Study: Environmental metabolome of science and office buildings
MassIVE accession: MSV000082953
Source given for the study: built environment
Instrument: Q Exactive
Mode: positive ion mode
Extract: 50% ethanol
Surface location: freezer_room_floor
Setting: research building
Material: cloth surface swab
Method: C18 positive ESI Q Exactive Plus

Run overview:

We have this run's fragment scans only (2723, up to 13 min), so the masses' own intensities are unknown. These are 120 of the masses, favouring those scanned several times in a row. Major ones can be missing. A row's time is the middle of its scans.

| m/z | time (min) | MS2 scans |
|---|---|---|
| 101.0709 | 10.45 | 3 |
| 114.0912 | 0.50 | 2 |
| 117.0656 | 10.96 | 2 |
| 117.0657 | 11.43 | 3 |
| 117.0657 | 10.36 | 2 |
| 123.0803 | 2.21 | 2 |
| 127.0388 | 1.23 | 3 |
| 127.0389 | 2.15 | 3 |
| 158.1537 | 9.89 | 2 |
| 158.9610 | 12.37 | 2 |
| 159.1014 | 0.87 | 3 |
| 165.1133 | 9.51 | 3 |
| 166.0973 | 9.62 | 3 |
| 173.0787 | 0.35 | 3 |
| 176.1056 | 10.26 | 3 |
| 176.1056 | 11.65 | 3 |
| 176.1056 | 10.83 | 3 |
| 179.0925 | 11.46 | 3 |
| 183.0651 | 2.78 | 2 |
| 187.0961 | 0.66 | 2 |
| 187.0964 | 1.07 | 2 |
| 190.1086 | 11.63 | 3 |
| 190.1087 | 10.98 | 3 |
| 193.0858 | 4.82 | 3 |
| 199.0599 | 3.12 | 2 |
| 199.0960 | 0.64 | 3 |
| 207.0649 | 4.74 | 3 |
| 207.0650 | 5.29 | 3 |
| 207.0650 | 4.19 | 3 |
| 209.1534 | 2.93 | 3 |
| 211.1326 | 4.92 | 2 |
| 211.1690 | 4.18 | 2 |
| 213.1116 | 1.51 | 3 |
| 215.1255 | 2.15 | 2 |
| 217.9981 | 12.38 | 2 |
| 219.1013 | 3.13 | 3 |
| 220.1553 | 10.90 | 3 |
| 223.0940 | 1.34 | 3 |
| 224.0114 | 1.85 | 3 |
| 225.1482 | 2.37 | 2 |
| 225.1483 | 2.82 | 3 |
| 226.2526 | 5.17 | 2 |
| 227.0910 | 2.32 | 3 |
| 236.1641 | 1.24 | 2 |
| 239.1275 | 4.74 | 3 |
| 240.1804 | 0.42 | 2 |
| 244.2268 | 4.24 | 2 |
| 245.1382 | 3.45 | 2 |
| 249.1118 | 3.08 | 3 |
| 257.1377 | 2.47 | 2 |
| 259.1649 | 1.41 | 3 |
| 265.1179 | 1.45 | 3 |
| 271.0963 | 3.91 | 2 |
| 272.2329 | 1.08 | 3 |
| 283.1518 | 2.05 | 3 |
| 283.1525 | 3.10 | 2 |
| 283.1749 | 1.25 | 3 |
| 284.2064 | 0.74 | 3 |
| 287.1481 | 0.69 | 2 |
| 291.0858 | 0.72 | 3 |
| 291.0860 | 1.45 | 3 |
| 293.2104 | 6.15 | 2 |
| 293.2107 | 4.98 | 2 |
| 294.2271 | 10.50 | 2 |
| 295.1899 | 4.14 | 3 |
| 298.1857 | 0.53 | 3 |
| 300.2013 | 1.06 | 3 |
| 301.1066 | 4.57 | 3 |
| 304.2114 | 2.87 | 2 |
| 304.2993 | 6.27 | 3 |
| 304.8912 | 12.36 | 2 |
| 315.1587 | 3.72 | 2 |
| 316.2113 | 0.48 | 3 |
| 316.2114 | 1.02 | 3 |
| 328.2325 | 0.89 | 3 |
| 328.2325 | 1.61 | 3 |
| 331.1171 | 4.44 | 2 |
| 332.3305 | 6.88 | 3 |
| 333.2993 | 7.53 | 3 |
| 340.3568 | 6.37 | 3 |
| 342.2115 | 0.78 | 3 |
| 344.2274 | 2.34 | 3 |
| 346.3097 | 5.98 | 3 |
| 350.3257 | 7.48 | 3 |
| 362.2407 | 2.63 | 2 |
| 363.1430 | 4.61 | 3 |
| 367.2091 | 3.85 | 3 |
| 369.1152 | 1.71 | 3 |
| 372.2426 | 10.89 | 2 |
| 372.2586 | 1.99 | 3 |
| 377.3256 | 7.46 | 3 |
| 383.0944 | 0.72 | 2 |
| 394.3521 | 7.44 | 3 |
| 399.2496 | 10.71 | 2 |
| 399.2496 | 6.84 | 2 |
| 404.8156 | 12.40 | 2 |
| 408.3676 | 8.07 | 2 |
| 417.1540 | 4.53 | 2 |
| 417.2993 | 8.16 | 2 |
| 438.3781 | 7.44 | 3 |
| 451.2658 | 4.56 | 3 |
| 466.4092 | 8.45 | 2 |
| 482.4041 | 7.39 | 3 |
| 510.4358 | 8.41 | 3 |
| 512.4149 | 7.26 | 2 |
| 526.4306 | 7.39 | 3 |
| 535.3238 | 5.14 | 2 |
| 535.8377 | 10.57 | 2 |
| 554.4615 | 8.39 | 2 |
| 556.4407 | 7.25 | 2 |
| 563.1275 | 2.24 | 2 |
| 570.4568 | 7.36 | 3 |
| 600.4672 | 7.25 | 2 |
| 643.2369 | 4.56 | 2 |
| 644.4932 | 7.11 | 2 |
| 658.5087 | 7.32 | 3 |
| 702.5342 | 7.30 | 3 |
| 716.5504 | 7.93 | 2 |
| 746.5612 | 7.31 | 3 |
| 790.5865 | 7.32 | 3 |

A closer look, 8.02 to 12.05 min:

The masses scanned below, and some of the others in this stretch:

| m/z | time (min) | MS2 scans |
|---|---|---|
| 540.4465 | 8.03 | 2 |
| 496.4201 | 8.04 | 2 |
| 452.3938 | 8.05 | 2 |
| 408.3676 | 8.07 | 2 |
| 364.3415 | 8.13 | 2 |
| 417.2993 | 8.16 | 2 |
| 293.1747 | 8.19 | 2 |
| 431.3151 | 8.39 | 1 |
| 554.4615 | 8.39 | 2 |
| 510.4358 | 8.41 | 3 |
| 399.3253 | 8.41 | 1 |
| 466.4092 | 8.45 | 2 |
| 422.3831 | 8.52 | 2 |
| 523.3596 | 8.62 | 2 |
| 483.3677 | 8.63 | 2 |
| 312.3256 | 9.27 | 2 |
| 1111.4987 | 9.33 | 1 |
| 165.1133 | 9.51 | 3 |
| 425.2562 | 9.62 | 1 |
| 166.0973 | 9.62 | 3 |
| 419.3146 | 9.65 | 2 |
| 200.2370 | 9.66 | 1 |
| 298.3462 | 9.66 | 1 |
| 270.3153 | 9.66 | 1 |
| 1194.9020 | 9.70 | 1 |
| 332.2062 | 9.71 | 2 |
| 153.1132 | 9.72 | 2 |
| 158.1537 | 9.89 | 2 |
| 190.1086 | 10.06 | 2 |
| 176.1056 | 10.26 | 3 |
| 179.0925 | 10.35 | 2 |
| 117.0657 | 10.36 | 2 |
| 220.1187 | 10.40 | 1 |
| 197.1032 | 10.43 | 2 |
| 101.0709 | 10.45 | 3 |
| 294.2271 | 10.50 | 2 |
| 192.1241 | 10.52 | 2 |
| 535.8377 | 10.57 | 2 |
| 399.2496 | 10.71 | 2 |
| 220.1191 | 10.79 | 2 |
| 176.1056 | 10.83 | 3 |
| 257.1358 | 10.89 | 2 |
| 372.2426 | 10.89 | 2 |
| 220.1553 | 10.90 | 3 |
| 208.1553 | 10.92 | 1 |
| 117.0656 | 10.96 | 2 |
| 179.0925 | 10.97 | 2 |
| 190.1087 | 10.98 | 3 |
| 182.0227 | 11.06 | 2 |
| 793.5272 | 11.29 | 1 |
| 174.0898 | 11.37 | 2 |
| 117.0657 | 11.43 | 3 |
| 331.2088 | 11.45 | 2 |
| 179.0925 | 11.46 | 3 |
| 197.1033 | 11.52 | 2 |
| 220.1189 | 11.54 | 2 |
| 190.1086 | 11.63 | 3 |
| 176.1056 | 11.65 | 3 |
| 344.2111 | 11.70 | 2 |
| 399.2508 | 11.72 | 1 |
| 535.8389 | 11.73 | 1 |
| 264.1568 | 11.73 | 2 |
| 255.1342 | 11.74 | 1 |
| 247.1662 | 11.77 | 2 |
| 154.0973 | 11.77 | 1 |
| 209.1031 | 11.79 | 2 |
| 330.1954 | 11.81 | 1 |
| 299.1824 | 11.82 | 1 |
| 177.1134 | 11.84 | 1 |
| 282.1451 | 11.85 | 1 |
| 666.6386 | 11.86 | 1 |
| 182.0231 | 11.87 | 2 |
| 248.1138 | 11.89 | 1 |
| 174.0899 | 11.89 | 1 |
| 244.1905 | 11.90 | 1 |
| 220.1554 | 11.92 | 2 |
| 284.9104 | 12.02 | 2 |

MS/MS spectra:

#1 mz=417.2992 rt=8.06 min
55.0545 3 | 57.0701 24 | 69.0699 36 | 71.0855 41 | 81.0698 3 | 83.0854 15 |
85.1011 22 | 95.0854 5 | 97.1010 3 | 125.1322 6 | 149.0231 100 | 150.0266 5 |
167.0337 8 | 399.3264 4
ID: Level 3: related to the [M+H]+ ion of a known compound, C=CC(C)(C)OC(=O)CC(C)C1CCC2C3C(O)CC4CC(O)CCC4(C)C3CCC12C, with -C2H6 (-30.0470 Da). Formula C26H40O4, [M+H]+. The formula is firmer than the structure.
Assigned peaks: 55.0545 = C4H7+ | 57.0701 = C4H9+ | 69.0699 = C5H9+ | 71.0855 = C5H11+ | 85.1011 = C6H13+ | 149.0231 = C8H5O3+ | 167.0337 = C8H7O4+

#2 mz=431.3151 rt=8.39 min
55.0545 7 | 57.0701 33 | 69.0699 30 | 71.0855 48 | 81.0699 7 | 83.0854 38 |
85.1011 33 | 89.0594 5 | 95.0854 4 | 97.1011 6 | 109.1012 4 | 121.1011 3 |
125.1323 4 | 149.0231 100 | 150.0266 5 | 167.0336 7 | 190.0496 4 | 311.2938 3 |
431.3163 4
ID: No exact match. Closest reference: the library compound, C=CC(C)(C)OC(=O)CC(C)C1CCC2C3C(O)CC4CC(O)CCC4(C)C3CCC12C ([M+H]+ 447.3469), shifted by -16.0313 (-CH4). So [M+H]+ of C27H42O4. The link is tentative.
Assigned peaks: 55.0545 = C4H7+ | 57.0701 = C4H9+ | 69.0699 = C5H9+ | 71.0855 = C5H11+ | 83.0854 = C6H11+ | 85.1011 = C6H13+ | 125.1323 = C9H17+ | 149.0231 = C8H5O3+ | 167.0336 = C8H7O4+ | 431.3163 = precursor

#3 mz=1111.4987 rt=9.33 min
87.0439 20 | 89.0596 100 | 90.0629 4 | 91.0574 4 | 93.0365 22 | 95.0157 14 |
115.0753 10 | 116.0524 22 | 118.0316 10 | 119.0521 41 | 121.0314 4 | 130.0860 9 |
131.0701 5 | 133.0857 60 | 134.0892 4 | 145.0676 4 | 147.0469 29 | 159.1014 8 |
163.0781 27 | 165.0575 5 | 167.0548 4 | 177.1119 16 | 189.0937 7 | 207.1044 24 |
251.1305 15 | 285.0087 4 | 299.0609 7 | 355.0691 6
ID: Low-mass fragments fit 159.1014 C8H15O3+, 133.0857 C6H13O3+, 130.0860 C6H12NO2+, 115.0753 C6H11O2+, 89.0596 C4H9O2+, 87.0439 C4H7O2+. Commonly read as 133.0857 (polyethylene glycol unit), 89.0596 (polyethylene glycol unit), though other structures fit.

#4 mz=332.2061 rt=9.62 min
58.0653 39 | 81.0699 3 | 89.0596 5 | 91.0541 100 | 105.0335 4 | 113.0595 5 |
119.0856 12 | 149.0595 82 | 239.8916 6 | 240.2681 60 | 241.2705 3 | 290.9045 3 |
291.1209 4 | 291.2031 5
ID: Best ion formula, uncertain: C16H30NO6+. The call may need more than this one scan. Estimated probability 0.74.
Assigned peaks: 58.0653 = C3H8N+ | 89.0596 = C4H9O2+ | 91.0541 = C7H7+ | 105.0335 = C7H5O+ | 113.0595 = C6H9O2+ | 119.0856 = C9H11+ | 149.0595 = C9H9O2+

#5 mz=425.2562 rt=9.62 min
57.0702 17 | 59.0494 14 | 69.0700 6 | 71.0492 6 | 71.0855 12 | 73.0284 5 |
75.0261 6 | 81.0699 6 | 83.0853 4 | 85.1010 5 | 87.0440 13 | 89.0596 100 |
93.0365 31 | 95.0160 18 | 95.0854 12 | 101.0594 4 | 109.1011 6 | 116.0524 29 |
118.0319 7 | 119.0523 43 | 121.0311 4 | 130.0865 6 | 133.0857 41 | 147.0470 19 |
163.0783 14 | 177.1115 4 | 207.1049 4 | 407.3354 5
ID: Ranked ion formulas (unconfirmed): C20H41O7S+, score 0.29. Low-mass fragments fit 133.0857 C6H13O3+, 130.0865 C6H12NO2+, 109.1011 C8H13+, 95.0854 C7H11+, 89.0596 C4H9O2+, 87.0440 C4H7O2+, 85.1010 C6H13+, 81.0699 C6H9+, 71.0855 C5H11+, 71.0492 C4H7O+, 69.0700 C5H9+, 59.0494 C3H7O+, 57.0702 C4H9+. Commonly read as 133.0857 (polyethylene glycol unit), 89.0596 (polyethylene glycol unit), though other structures fit.

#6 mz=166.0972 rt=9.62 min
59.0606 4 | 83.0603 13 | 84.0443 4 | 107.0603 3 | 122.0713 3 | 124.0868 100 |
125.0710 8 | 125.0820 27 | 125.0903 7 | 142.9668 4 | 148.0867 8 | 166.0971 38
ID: Ion C8H12N3O+, likely [M+H]+ of C8H11N3O; structure open. Estimated probability 0.90.
Candidates for C8H11N3O [M+H]+, with the chance of each: 0.09 N-(2,5-dimethylpyrimidin-4-yl)acetamide, CC(=O)Nc1nc(C)ncc1C (in silico) | 0.04 CC(=O)Nc1cnc(C)nc1C (in silico) | 0.04 CC(=O)Nc1nc(C)cnc1C (in silico) | 0.83 something else
Assigned peaks: 83.0603 = C4H7N2+ (C4H5NO lost) | 84.0443 = C4H6NO+ (C4H6N2 lost) | 124.0868 = C6H10N3+ (C2H2O lost) | 125.0710 = C6H9N2O+ (C2H3N lost) | 148.0867 = C8H10N3+ (H2O lost) | 166.0971 = precursor

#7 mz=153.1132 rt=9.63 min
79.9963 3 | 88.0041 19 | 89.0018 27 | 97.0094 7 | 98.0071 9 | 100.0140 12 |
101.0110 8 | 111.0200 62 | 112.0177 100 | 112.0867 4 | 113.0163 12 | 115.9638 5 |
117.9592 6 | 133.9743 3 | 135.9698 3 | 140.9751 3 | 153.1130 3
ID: Composition C7H13N4+; not identified further. This scan alone may not settle the call. Some main peaks are unassigned, so the spectrum may be mixed.

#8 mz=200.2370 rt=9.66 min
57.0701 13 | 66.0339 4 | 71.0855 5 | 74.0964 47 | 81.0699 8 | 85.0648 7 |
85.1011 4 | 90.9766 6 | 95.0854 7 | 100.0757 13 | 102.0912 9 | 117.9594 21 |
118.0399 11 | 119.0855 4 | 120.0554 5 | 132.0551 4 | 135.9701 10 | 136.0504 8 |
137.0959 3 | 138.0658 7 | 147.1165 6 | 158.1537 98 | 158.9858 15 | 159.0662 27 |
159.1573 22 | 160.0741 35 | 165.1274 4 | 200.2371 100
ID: Composition C13H30N+; not identified further. Some main peaks are unassigned, so the spectrum may be mixed.

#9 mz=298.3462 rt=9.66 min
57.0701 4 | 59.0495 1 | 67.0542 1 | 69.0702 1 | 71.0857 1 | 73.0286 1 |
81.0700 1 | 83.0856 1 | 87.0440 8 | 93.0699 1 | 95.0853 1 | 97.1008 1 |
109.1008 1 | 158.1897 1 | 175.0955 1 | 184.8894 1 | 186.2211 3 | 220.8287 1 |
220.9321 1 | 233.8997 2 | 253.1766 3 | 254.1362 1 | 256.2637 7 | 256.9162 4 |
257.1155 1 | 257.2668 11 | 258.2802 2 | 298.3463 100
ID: Best ion formula, uncertain: C20H44N+. The call may need more than this one scan.

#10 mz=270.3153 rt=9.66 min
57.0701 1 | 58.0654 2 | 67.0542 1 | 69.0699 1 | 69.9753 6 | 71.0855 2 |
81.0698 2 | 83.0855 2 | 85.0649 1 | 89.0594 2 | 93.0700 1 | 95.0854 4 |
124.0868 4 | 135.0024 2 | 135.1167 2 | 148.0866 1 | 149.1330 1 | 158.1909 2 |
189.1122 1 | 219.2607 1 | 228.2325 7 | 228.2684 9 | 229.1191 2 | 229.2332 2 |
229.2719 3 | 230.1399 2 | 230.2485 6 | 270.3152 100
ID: Composition C18H40N+; not identified further. This scan alone may not settle the call.

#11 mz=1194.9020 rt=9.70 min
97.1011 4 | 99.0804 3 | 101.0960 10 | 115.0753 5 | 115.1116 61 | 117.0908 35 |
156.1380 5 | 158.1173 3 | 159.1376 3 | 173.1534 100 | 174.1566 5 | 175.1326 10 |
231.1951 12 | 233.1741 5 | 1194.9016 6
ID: Low-mass fragments fit 173.1534 C10H21O2+, 156.1380 C9H18NO+, 117.0908 C6H13O2+, 115.1116 C7H15O+, 115.0753 C6H11O2+, 101.0960 C6H13O+.

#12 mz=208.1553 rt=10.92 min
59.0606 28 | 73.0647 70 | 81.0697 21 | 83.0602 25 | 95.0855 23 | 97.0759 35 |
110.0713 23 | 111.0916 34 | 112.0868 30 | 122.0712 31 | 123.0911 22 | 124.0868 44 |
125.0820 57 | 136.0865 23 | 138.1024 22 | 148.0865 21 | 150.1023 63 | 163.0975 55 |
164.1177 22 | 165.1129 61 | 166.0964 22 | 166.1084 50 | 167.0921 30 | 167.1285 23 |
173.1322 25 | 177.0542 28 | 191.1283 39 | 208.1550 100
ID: Composition C10H18N5+; not identified further. Another ion of the same compound would help confirm this. Estimated probability 0.98.
Assigned peaks: 59.0606 = C2H7N2+ (C8H11N3 lost) | 81.0697 = C6H9+ (C4H9N5 lost) | 83.0602 = C4H7N2+ (C6H11N3 lost) | 95.0855 = C7H11+ (C3H7N5 lost) | 97.0759 = C5H9N2+ (C5H9N3 lost) | 110.0713 = C5H8N3+ (C5H10N2 lost) | 111.0916 = C6H11N2+ (C4H7N3 lost) | 112.0868 = C5H10N3+ (C5H8N2 lost) | 122.0712 = C6H8N3+ (C4H10N2 lost) | 123.0911 = C7H11N2+ (C3H7N3 lost) | 124.0868 = C6H10N3+ (C4H8N2 lost) | 125.0820 = C5H9N4+ (C5H9N lost) | 136.0865 = C7H10N3+ (C3H8N2 lost) | 138.1024 = C7H12N3+ (C3H6N2 lost) | 148.0865 = C8H10N3+ (C2H8N2 lost) | 150.1023 = C8H12N3+ (C2H6N2 lost) | 163.0975 = C8H11N4+ (C2H7N lost) | 164.1177 = C9H14N3+ (CH4N2 lost) | 165.1129 = C8H13N4+ (C2H5N lost) | 166.1084 = C7H12N5+ (C3H6 lost) | 167.1285 = C8H15N4+ (C2H3N lost) | 191.1283 = C10H15N4+ (NH3 lost) | 208.1550 = precursor

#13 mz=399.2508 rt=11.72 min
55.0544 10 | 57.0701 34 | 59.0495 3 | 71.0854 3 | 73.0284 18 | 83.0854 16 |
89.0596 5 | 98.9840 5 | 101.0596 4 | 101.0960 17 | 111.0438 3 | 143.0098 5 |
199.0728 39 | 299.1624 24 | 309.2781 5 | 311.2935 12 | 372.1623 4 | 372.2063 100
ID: Best structure, with high confidence: Tri(butoxyethyl)phosphate, CCCCOCCOP(=O)(OCCOCCCC)OCCOCCCC (C18H39O7P, [M+H]+). Estimated probability 0.94. Class: Organic phosphoric acids and derivatives.
Candidates for C18H39O7P [M+H]+, with the chance of each: 0.94 Tri(butoxyethyl)phosphate, CCCCOCCOP(=O)(OCCOCCCC)OCCOCCCC | 0.06 something else
Assigned peaks: 55.0544 = C4H7+ | 57.0701 = C4H9+ (*CCCC) | 73.0284 = C3H5O2+ | 83.0854 = C6H11+ | 89.0596 = C4H9O2+ | 98.9840 = H4O4P+ | 101.0596 = C5H9O2+ | 101.0960 = C6H13O+ (*CCOCCCC) | 143.0098 = C2H8O5P+ | 199.0728 = C6H16O5P+ | 299.1624 = C12H28O6P+ (*OP(=O)(OCCOCCCC)OCCOCCCC)

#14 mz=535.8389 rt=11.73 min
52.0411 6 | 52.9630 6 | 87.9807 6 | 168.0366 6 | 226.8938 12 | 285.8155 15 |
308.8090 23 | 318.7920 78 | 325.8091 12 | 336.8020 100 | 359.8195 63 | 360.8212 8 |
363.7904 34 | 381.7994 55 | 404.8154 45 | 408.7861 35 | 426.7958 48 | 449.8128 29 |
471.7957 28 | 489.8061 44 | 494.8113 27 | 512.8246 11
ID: Reads as inorganic or metal-containing ion. Estimated probability 0.80.

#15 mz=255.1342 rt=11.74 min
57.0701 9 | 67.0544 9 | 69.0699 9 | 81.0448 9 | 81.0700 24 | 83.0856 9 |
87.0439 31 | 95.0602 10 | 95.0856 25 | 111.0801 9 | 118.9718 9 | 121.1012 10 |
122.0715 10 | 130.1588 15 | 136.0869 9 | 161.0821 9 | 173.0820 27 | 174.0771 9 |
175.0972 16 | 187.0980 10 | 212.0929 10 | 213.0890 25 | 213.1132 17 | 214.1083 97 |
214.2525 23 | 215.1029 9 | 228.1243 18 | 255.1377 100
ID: Mass differences fit HCN to 228.1243. Low-mass fragments fit 174.0771 C8H8N5+, 173.0820 C9H9N4+, 161.0821 C8H9N4+, 136.0869 C7H10N3+, 122.0715 C6H8N3+, 121.1012 C9H13+, 111.0801 C7H11O+, 95.0856 C7H11+, 95.0602 C5H7N2+, 87.0439 C4H7O2+, 83.0856 C6H11+, 81.0700 C6H9+, 81.0448 C4H5N2+, 69.0699 C5H9+, 67.0544 C5H7+, 57.0701 C4H9+.

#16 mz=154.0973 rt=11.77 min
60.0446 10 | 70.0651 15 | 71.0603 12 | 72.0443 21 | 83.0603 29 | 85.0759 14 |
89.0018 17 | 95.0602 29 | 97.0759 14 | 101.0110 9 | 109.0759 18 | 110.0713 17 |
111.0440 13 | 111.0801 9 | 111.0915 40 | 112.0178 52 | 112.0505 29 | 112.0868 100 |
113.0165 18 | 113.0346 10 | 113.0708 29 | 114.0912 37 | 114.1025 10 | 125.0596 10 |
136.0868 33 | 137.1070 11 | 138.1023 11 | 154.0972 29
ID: [M+H]+ of C7H11N3O; a weak lead is N-Acetylhistamine, CC(=O)NCCc1c[nH]cn1 or something close to it. Estimated probability 0.62.
Candidates for C7H11N3O [M+H]+, with the chance of each: 0.49 N-Acetylhistamine, CC(=O)NCCc1c[nH]cn1 | 0.51 something else
Assigned peaks: 60.0446 = C2H6NO+ (C5H6N2 lost) | 70.0651 = C4H8N+ (C3H4N2O lost) | 71.0603 = C3H7N2+ (C4H5NO lost) | 72.0443 = C3H6NO+ (C4H6N2 lost) | 83.0603 = C4H7N2+ (C3H5NO lost) | 85.0759 = C4H9N2+ (C3H3NO lost) | 95.0602 = C5H7N2+ (C2H5NO lost) | 97.0759 = C5H9N2+ (C2H3NO lost) | 109.0759 = C6H9N2+ (CH3NO lost) | 110.0713 = C5H8N3+ (C2H4O lost) | 111.0915 = C6H11N2+ (HNCO lost) | 112.0505 = C4H6N3O+ (C3H6 lost) | 112.0868 = C5H10N3+ (C2H2O lost) | 113.0708 = C5H9N2O+ (C2H3N lost) | 114.0912 = C6H12NO+ (CN2 lost) | 136.0868 = C7H10N3+ (H2O lost) | 154.0972 = precursor

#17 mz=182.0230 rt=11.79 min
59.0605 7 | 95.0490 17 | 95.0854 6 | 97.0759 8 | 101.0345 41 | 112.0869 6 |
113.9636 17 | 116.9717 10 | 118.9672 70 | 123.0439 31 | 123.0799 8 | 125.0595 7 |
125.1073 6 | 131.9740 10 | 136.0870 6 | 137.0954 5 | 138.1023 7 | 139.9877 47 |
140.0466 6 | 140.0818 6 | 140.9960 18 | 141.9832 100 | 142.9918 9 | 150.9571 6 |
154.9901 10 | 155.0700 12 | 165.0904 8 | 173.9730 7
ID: Low-mass fragments fit 101.0345 C3H5N2O2+, 59.0605 C2H7N2+.

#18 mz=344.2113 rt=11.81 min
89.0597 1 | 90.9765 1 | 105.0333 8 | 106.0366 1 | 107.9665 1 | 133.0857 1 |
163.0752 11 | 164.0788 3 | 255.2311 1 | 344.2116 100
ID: Low-mass fragments fit 133.0857 C6H13O3+, 89.0597 C4H9O2+.

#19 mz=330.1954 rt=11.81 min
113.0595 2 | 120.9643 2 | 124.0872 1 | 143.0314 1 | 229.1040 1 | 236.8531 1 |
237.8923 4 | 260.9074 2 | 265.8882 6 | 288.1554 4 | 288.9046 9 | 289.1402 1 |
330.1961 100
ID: Low-mass fragments fit 124.0872 C6H10N3+, 113.0595 C6H9O2+.

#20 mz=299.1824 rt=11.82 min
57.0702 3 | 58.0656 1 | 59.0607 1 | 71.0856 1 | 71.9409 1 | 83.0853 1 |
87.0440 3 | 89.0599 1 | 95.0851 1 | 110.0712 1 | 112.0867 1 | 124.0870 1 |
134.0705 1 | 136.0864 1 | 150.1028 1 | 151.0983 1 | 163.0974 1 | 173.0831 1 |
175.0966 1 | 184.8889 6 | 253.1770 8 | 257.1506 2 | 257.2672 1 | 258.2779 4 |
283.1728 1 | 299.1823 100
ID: Best ion formula, uncertain: C14H28NaO5+. Another ion of the same compound would help confirm this. Estimated probability 0.74.
Assigned peaks: 57.0702 = C4H9+ | 71.0856 = C5H11+ | 83.0853 = C6H11+ | 87.0440 = C4H7O2+ | 89.0599 = C4H9O2+ | 95.0851 = C7H11+ | 175.0966 = C8H15O4+ (C6H13NaO lost) | 253.1770 = C13H26NaO3+ (CH2O2 lost) | 299.1823 = precursor

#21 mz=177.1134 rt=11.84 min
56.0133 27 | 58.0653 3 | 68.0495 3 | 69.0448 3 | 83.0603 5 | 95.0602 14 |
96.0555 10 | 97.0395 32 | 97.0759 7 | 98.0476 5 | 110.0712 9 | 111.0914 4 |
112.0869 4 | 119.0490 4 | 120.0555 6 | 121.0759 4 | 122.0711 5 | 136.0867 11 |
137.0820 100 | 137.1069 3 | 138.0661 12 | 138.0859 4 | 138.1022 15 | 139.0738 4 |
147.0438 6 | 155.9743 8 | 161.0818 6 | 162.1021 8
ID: Ion C9H13N4+, likely [M+H]+ of C9H12N4; structure open. This scan alone may not settle the call. Estimated probability 0.75.
Assigned peaks: 83.0603 = C4H7N2+ (C5H6N2 lost) | 95.0602 = C5H7N2+ (C4H6N2 lost) | 96.0555 = C4H6N3+ (C5H7N lost) | 97.0759 = C5H9N2+ (C4H4N2 lost) | 110.0712 = C5H8N3+ (C4H5N lost) | 112.0869 = C5H10N3+ (C4H3N lost) | 120.0555 = C6H6N3+ (C3H7N lost) | 121.0759 = C7H9N2+ (C2H4N2 lost) | 122.0711 = C6H8N3+ (C3H5N lost) | 136.0867 = C7H10N3+ (C2H3N lost) | 137.0820 = C6H9N4+ (C3H4 lost) | 138.1022 = C7H12N3+ (C2HN lost) | 161.0818 = C8H9N4+ (CH4 lost)

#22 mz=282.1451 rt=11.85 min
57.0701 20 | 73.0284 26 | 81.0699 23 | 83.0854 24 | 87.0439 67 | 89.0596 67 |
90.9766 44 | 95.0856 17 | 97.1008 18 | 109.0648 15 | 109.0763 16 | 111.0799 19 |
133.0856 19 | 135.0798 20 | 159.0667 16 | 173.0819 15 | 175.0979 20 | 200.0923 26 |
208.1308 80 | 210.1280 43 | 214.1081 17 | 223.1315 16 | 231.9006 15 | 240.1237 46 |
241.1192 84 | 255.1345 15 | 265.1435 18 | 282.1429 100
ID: Mass differences fit HCN to 255.1345. Low-mass fragments fit 173.0819 C9H9N4+, 159.0667 C8H7N4+, 135.0798 C9H11O+, 133.0856 C6H13O3+, 111.0799 C7H11O+, 109.0763 C6H9N2+, 109.0648 C7H9O+, 97.1008 C7H13+, 95.0856 C7H11+, 89.0596 C4H9O2+, 87.0439 C4H7O2+, 83.0854 C6H11+, 81.0699 C6H9+, 73.0284 C3H5O2+, 57.0701 C4H9+. Commonly read as 133.0856 (polyethylene glycol unit), 89.0596 (polyethylene glycol unit), though other structures fit.

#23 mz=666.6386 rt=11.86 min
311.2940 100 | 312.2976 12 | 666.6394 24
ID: [M]+ of C42H84NO4; a weak lead is dimethylbis[2-(octadecanoyloxy)ethyl]azanium, CCCCCCCCCCCCCCCCCC(=O)OCC[N+](C)(C)CCOC(=O)CCCCCCCCCCCCCCCCC or something close to it. Estimated probability 0.51. Class: Fatty Acyls.
Candidates for C42H84NO4 [M]+, with the chance of each: 0.42 dimethylbis[2-(octadecanoyloxy)ethyl]azanium, CCCCCCCCCCCCCCCCCC(=O)OCC[N+](C)(C)CCOC(=O)CCCCCCCCCCCCCCCCC | 0.58 something else
Assigned peaks: 311.2940 = C20H39O2+ | 666.6394 = precursor

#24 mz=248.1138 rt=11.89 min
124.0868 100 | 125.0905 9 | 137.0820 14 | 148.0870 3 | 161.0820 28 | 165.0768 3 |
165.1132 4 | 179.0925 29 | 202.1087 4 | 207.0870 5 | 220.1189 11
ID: Best ion formula, uncertain: C11H14N5O2+. Estimated probability 0.61.
Assigned peaks: 124.0868 = C6H10N3+ (C5H4N2O2 lost) | 137.0820 = C6H9N4+ (C5H5NO2 lost) | 161.0820 = C8H9N4+ (C3H5NO2 lost) | 179.0925 = C8H11N4O+ (C3H3NO lost) | 207.0870 = C9H11N4O2+ (C2H3N lost) | 220.1189 = C10H14N5O+ (CO lost)

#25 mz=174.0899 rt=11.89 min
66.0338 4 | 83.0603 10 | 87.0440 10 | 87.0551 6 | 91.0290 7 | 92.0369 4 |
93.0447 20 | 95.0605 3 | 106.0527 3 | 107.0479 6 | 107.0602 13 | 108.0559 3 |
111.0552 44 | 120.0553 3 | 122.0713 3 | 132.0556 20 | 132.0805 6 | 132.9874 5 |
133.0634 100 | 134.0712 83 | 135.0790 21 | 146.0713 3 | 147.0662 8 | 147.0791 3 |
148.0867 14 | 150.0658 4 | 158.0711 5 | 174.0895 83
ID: Low-mass fragments fit 147.0662 C7H7N4+, 134.0712 C7H8N3+, 132.0805 C9H10N+, 132.0556 C7H6N3+, 107.0602 C6H7N2+.

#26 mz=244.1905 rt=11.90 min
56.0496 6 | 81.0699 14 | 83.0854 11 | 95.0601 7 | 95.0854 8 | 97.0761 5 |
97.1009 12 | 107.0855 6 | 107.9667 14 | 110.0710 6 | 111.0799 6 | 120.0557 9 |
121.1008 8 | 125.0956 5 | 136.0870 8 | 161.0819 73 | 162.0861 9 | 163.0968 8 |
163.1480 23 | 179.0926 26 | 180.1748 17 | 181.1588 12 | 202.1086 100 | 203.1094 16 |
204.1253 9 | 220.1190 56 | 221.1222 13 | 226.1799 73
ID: Ion C13H26NO3+, likely [M+H]+ of C13H25NO3; structure open. Some main peaks are unassigned, so the spectrum may be mixed.

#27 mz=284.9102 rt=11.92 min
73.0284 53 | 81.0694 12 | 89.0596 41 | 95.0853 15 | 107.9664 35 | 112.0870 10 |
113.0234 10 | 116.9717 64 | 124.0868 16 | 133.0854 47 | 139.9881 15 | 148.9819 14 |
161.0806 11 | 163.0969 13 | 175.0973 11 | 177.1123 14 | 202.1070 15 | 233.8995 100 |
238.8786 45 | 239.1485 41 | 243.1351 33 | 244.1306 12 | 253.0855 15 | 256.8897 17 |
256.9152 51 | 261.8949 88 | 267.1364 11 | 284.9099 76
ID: Reads as inorganic or metal-containing ion. Estimated probability 0.80.

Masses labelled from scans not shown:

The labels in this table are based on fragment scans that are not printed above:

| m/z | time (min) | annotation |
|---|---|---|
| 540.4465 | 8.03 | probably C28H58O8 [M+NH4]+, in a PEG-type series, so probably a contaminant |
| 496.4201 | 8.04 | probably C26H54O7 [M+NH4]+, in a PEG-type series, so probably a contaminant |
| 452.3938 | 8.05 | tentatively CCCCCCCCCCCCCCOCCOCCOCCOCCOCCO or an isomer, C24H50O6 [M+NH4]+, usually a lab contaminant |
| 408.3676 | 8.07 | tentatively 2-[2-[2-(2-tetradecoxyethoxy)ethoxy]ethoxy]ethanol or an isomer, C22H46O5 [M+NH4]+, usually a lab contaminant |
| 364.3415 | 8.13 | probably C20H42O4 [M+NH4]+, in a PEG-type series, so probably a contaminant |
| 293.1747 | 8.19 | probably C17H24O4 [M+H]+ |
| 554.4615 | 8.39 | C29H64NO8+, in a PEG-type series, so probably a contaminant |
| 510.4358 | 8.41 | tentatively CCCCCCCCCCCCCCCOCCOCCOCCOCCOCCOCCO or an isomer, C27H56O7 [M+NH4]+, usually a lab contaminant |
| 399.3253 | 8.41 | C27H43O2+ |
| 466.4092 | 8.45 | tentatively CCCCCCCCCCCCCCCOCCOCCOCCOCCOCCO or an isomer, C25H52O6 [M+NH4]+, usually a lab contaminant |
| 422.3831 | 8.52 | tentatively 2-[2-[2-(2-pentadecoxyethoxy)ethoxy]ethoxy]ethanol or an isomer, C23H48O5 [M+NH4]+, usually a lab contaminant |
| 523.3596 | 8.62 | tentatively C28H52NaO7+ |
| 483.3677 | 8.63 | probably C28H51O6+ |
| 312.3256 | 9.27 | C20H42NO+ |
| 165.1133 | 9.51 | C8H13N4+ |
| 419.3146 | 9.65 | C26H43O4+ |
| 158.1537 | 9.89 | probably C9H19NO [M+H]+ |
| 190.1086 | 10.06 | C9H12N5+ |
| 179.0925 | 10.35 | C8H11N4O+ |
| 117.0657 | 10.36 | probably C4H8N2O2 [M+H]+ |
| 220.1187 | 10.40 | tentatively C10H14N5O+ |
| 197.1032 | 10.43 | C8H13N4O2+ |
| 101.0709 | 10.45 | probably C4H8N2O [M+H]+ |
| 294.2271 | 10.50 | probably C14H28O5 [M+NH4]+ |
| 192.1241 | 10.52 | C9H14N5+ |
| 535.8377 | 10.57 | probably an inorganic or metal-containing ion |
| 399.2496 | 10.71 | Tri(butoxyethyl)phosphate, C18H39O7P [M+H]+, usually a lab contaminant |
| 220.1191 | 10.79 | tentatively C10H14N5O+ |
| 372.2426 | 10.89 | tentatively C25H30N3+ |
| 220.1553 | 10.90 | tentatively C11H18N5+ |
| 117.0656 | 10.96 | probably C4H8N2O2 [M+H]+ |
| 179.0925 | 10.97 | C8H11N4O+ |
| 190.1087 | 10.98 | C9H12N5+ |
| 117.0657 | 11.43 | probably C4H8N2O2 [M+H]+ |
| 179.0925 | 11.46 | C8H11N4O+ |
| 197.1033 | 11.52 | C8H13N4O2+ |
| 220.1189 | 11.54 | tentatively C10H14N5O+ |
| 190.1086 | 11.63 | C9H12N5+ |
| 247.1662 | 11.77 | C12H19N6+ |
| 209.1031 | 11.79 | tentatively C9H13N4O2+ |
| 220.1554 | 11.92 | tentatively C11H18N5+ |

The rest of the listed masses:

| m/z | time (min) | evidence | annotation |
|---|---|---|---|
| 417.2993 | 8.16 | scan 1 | probably C26H40O4 [M+H]+ |
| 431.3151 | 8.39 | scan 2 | probably C27H42O4 [M+H]+ |
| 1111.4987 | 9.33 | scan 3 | unlabelled |
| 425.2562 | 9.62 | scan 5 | unlabelled |
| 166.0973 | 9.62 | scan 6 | probably C8H11N3O [M+H]+ |
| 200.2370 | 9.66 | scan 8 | probably C13H30N+ (the spectrum may be mixed) |
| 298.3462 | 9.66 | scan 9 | tentatively C20H44N+ |
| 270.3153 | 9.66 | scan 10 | probably C18H40N+ |
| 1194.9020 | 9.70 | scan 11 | unlabelled |
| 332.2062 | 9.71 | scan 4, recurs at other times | tentatively C16H30NO6+ (perhaps background, or a peak's tail) |
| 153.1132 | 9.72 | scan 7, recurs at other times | probably C7H13N4+ (the spectrum may be mixed) (perhaps background, or a peak's tail) |
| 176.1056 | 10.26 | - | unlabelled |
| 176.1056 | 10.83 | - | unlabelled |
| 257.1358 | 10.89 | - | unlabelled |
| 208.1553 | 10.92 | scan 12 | probably C10H18N5+ |
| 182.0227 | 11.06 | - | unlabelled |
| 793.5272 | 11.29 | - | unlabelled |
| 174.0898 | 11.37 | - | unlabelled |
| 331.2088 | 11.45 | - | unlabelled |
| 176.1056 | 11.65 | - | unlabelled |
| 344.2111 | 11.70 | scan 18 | unlabelled |
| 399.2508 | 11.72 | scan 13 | Tri(butoxyethyl)phosphate, C18H39O7P [M+H]+, usually a lab contaminant |
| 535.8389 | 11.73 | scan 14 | probably an inorganic or metal-containing ion |
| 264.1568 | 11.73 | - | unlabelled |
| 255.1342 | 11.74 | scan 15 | unlabelled |
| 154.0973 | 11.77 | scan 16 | tentatively N-Acetylhistamine or an isomer, C7H11N3O [M+H]+ |
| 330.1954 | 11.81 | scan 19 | unlabelled |
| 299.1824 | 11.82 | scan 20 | tentatively C14H28NaO5+ |
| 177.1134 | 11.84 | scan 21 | probably C9H12N4 [M+H]+ |
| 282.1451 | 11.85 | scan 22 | unlabelled |
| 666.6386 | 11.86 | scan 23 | tentatively dimethylbis[2-(octadecanoyloxy)ethyl]azanium or an isomer, C42H84NO4 [M]+, usually a lab contaminant |
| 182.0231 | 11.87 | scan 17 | unlabelled |
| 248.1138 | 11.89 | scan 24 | tentatively C11H14N5O2+ |
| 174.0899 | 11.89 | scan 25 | unlabelled |
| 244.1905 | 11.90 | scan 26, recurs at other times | probably C13H25NO3 [M+H]+ (the spectrum may be mixed) (perhaps background, or a peak's tail) |
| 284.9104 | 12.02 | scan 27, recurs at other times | probably an inorganic or metal-containing ion (perhaps background, or a peak's tail) |